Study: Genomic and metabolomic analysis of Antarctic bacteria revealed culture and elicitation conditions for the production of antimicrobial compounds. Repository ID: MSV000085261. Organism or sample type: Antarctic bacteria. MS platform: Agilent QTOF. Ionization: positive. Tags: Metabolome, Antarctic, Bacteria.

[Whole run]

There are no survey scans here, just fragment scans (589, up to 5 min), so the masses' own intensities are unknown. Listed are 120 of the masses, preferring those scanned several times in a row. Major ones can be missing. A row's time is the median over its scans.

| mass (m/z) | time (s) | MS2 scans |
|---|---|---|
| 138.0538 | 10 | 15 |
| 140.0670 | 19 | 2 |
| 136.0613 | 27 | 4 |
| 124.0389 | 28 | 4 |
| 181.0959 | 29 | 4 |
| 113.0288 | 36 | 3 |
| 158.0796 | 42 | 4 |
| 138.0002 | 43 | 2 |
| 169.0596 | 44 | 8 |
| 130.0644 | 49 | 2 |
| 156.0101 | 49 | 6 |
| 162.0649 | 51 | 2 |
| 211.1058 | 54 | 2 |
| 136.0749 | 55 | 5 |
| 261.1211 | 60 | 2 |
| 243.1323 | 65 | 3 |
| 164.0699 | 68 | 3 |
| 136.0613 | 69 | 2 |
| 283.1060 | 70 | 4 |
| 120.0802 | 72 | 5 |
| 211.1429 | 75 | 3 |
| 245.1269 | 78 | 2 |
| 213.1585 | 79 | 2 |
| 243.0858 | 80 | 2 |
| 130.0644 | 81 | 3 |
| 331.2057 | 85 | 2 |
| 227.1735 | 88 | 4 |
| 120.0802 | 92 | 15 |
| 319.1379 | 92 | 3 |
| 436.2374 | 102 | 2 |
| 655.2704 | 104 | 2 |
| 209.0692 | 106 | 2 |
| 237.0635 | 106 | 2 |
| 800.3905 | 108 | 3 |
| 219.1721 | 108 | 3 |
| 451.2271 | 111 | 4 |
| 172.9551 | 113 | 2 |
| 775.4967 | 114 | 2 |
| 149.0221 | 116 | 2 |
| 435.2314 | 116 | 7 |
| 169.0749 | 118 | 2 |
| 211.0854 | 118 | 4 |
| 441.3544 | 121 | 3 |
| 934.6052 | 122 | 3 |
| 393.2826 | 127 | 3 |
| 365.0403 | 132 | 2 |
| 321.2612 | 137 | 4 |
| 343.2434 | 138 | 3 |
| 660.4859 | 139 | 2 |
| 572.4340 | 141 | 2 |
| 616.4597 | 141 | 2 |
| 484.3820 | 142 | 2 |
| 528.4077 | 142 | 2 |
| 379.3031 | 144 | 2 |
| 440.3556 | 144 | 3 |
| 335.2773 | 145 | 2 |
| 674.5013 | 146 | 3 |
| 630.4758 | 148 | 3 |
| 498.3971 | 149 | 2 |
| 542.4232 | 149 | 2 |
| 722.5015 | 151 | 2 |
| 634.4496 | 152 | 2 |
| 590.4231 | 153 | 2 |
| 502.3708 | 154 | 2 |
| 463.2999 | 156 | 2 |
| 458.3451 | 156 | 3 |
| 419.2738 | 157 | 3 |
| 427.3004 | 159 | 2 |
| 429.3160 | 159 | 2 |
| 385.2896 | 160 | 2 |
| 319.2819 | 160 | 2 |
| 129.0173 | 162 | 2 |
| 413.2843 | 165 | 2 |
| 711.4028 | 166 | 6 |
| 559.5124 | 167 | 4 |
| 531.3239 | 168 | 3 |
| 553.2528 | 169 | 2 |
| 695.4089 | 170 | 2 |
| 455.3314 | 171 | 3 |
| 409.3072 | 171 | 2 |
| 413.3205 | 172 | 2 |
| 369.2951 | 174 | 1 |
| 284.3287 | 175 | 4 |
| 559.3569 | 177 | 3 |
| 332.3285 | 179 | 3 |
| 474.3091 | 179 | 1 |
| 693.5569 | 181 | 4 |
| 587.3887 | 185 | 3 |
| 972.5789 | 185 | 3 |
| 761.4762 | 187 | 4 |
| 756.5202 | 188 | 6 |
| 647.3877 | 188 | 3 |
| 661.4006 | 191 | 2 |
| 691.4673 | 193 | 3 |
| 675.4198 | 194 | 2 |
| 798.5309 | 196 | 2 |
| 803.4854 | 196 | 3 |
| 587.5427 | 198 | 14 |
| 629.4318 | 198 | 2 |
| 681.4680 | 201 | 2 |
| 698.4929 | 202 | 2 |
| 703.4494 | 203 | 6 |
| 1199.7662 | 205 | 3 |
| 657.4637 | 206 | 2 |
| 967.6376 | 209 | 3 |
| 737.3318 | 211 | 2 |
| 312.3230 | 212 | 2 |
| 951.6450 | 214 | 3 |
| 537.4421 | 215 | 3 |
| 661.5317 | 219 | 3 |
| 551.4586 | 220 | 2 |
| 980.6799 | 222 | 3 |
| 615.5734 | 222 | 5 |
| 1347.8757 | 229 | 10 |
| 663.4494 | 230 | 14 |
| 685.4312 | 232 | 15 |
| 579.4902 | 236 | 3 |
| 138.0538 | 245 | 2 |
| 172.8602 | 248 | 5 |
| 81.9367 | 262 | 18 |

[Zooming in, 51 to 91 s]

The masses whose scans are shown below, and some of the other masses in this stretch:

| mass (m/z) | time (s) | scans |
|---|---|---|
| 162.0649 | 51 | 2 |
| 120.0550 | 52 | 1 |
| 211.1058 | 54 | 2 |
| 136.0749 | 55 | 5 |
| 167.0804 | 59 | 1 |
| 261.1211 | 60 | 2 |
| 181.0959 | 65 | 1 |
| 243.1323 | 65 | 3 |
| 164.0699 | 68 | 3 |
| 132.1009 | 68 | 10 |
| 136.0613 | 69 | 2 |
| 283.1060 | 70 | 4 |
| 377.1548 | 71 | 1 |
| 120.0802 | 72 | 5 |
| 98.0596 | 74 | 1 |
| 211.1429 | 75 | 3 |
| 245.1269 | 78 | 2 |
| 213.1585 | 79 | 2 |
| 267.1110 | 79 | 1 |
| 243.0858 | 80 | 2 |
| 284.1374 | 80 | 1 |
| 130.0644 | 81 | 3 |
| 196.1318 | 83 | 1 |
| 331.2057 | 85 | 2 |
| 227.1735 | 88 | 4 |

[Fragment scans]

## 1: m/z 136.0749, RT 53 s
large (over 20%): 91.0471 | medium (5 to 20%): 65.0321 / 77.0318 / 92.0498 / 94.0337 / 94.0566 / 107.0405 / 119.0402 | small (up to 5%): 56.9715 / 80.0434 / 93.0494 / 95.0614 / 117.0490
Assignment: The ion is C8H10NO+. Much of the strong signal is not assigned to this ion.

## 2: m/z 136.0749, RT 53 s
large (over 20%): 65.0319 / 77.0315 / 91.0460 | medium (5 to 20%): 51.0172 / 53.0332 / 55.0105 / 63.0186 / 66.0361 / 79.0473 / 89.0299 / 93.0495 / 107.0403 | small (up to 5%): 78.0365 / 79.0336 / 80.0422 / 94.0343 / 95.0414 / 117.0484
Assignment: The ion is C8H10NO+. This scan alone may not settle the call. Much of the strong signal is not assigned to this ion.

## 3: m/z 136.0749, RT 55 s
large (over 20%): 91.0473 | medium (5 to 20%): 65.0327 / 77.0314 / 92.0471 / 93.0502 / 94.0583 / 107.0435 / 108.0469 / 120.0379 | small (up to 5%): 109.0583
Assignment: The ion is C8H10NO+. Much of the strong signal is not assigned to this ion.

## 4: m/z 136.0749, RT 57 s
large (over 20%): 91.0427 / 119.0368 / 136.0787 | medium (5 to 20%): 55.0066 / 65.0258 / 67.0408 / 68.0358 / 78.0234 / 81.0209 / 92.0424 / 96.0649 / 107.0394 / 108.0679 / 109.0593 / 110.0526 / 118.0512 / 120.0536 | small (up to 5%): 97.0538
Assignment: Tentative composition C8H10NO+.

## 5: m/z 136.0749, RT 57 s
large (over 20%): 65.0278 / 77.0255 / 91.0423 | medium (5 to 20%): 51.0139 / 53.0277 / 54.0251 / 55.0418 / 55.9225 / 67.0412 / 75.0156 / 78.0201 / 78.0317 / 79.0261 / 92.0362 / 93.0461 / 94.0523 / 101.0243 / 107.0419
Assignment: The ion is C8H10NO+. This scan alone may not settle the call. Much of the strong signal is not assigned to this ion.

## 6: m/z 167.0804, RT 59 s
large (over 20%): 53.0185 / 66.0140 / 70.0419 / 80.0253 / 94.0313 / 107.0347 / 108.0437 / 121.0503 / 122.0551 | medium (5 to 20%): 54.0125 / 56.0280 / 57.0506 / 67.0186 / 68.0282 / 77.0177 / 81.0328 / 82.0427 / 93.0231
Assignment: Tentative composition C8H11N2O2+.
Fragment ions: 67.0186: C4H3O+; 81.0328: C5H5O+; 108.0437: C6H6NO+

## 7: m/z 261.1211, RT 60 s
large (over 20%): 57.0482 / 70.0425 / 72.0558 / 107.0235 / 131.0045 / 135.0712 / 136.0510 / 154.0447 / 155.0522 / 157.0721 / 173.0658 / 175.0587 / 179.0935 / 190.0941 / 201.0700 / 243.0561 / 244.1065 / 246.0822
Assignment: The ion is C14H17N2O3+. This scan alone may not settle the call. Much of the strong signal is not assigned to this ion.

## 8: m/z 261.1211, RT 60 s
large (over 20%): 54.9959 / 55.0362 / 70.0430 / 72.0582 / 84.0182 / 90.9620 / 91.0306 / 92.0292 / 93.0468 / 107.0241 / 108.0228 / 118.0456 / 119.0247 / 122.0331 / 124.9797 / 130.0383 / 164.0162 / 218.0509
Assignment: The ion is C14H17N2O3+. This scan alone may not settle the call. Much of the strong signal is not assigned to this ion.

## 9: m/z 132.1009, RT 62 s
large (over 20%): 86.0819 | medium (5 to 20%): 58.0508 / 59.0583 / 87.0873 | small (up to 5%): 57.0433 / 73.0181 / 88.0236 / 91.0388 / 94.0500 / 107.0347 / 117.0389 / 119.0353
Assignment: Tentative composition C6H14NO2+. This scan alone may not settle the call.

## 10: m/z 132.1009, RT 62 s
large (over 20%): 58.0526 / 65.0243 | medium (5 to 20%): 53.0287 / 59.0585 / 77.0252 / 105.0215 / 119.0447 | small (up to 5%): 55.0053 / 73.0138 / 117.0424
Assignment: The ion is C6H14NO2+. This scan alone may not settle the call. Much of the strong signal is not assigned to this ion.

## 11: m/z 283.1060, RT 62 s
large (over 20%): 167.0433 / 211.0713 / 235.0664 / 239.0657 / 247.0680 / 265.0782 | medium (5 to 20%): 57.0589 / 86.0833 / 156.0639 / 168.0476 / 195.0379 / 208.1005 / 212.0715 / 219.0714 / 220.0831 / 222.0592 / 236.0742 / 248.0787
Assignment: The ion is C16H15N2O3+. This scan alone may not settle the call. Much of the strong signal is not assigned to this ion.

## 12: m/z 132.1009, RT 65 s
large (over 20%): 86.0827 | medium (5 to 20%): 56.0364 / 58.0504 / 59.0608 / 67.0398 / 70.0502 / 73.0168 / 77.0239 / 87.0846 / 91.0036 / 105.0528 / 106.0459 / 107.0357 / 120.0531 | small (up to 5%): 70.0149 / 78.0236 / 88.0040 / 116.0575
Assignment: The ion is C6H14NO2+. This scan alone may not settle the call.

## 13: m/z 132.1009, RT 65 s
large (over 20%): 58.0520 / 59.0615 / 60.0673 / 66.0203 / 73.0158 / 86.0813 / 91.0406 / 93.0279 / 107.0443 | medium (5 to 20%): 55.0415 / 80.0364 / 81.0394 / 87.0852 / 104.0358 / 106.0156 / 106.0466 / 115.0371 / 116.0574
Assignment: Tentative composition C6H14NO2+. This scan alone may not settle the call. Much of the strong signal is not assigned to this ion.

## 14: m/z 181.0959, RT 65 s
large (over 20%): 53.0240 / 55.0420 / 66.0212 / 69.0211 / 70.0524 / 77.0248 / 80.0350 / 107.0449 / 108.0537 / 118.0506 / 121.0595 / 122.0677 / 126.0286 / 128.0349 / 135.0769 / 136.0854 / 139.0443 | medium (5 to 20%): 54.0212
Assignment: The ion is C9H13N2O2+. This scan alone may not settle the call. Much of the strong signal is not assigned to this ion.

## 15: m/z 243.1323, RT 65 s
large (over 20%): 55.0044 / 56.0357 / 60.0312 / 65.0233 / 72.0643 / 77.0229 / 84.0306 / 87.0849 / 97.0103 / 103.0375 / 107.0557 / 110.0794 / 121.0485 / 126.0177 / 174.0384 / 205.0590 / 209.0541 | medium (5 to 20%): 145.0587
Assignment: Ranked ion formulas (unconfirmed): C11H19N2O4+, score 0.14. Fragments with one fitting formula: 145.0587 C5H9N2O3+, 103.0375 C4H7O3+, 77.0229 C2H5O3+.

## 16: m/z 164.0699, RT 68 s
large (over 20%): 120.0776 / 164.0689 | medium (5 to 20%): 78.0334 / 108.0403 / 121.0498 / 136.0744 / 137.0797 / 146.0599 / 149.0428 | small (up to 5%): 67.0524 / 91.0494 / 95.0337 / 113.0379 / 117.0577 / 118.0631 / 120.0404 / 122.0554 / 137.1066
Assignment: Likely formula C9H9NO2 ([M+H]+, ion C9H10NO2+).

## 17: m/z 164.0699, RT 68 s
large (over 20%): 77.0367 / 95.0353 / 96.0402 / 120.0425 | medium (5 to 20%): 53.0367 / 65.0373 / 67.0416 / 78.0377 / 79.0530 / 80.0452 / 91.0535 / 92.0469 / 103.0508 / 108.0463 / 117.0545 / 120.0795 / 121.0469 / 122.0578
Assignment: Likely formula C9H9NO2 ([M+H]+, ion C9H10NO2+).
Fragment ions: 65.0373: C5H5+; 79.0530: C6H7+; 91.0535: C7H7+; 120.0425: C7H6NO+; 120.0795: C8H10N+

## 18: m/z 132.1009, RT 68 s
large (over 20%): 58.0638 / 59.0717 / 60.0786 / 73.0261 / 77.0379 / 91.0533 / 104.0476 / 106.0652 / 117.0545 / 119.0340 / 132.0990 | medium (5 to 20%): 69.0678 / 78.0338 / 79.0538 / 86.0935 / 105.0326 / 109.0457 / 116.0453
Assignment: Fragments with one fitting formula: 58.0638 C3H8N+.

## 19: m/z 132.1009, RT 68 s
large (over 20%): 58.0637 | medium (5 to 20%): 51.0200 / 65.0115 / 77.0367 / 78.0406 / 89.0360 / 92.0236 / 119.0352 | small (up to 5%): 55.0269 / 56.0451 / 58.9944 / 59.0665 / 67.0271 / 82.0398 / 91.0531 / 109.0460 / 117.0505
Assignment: Likely formula C6H13NO2 ([M+H]+, ion C6H14NO2+). This scan alone may not settle the call.
Fragment ions: 58.0637: C3H8N+

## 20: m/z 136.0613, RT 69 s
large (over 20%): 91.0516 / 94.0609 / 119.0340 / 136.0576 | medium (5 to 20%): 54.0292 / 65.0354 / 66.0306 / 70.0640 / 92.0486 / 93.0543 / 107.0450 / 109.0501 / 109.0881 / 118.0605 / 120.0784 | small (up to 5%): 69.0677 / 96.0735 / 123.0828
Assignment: Precursor loses NH3 to 119.0340, HCN to 109.0501. Fragments with one fitting formula: 93.0543 C3H9O3+, 70.0640 C4H8N+.

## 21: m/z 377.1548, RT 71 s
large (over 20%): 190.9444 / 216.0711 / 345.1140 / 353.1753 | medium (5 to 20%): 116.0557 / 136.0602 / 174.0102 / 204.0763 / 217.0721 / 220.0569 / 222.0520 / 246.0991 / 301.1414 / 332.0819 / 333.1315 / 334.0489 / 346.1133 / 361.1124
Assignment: Ranked ion formulas (unconfirmed): C15H25N2O9+, score 0.13.

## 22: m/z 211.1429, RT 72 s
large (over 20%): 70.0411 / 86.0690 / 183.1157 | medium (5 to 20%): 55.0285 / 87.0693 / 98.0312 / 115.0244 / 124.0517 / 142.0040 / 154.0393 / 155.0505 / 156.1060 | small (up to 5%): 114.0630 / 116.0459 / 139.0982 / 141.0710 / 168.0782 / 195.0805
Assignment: Tentative composition C11H19N2O2+.

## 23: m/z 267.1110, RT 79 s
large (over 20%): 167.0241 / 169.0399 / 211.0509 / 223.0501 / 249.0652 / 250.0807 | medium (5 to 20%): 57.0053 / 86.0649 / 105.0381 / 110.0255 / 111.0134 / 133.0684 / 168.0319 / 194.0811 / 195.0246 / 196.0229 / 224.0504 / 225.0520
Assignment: Tentative composition C16H15N2O2+.

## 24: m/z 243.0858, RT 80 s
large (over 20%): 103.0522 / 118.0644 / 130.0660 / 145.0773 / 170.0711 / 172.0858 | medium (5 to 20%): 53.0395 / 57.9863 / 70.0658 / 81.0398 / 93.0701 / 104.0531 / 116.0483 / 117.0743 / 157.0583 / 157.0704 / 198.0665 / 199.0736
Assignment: [M+H]+ of C12H10N4O2, probably lumichrome, Cc1cc2nc3[nH]c(=O)[nH]c(=O)c3nc2cc1C.

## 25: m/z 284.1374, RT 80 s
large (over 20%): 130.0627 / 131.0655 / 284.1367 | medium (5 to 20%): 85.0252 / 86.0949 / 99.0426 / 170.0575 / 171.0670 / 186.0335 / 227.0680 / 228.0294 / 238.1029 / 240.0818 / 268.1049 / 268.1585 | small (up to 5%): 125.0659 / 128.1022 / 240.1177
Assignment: The ion is C16H18N3O2+.

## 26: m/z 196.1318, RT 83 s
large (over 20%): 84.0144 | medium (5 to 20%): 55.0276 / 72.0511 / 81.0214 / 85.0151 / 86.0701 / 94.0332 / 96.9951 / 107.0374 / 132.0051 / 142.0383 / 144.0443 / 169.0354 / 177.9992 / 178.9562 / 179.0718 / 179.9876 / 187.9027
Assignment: Tentative composition C11H18NO2+. This scan alone may not settle the call. Much of the strong signal is not assigned to this ion.

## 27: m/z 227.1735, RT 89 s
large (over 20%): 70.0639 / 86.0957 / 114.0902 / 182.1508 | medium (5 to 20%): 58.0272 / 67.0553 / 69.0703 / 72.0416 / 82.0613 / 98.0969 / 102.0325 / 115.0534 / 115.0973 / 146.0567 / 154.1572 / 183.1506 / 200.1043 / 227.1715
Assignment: Tentative composition C12H23N2O2+. Class: Carboxylic acids and derivatives. This scan alone may not settle the call.
Fragment ions: 58.0272: C2H4NO+; 67.0553: C5H7+; 69.0703: C5H9+; 70.0639: C4H8N+; 86.0957: C5H12N+; 98.0969: C6H12N+; 102.0325: C7H4N+; 114.0902: C6H12NO+; 115.0534: C9H7+; 154.1572: C10H20N+
Structure candidates, most likely first: Leucylleucine, CC(C)CC(N)C(=O)NC(CC(C)C)C(=O)O as [M+H-H2O]+ 0.19; Cyclo-(Leu-Ile), CCC(C)C1N=C(O)C(CC(C)C)N=C1O as [M+H]+ 0.07; not listed 0.74

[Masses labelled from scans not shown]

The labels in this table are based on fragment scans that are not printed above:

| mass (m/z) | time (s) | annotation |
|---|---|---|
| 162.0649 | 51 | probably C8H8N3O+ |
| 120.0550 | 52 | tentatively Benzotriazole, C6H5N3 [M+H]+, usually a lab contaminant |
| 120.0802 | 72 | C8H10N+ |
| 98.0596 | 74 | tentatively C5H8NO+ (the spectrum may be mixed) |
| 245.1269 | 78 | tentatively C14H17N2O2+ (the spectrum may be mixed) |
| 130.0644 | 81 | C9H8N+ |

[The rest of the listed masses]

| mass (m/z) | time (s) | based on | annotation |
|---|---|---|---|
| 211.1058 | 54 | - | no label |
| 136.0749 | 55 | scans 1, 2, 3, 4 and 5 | probably C8H10NO+ (the spectrum may be mixed) |
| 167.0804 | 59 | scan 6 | tentatively C8H11N2O2+ |
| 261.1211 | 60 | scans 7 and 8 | probably C14H17N2O3+ (the spectrum may be mixed) |
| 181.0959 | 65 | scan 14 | probably C9H13N2O2+ (the spectrum may be mixed) |
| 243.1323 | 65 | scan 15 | no label |
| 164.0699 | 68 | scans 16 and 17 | probably C9H9NO2 [M+H]+ |
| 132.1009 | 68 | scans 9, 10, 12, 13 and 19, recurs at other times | probably C6H13NO2 [M+H]+ (perhaps background, or a peak's tail) |
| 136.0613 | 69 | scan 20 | no label |
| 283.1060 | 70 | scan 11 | probably C16H15N2O3+ (the spectrum may be mixed) |
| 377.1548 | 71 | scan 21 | no label |
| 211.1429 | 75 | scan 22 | tentatively C11H19N2O2+ |
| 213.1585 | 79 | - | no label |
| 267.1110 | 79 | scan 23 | tentatively C16H15N2O2+ |
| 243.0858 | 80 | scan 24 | likely lumichrome, C12H10N4O2 [M+H]+ |
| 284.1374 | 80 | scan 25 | probably C16H18N3O2+ |
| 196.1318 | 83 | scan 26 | tentatively C11H18NO2+ (the spectrum may be mixed) |
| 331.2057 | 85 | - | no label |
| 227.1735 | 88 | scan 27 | tentatively C12H23N2O2+ |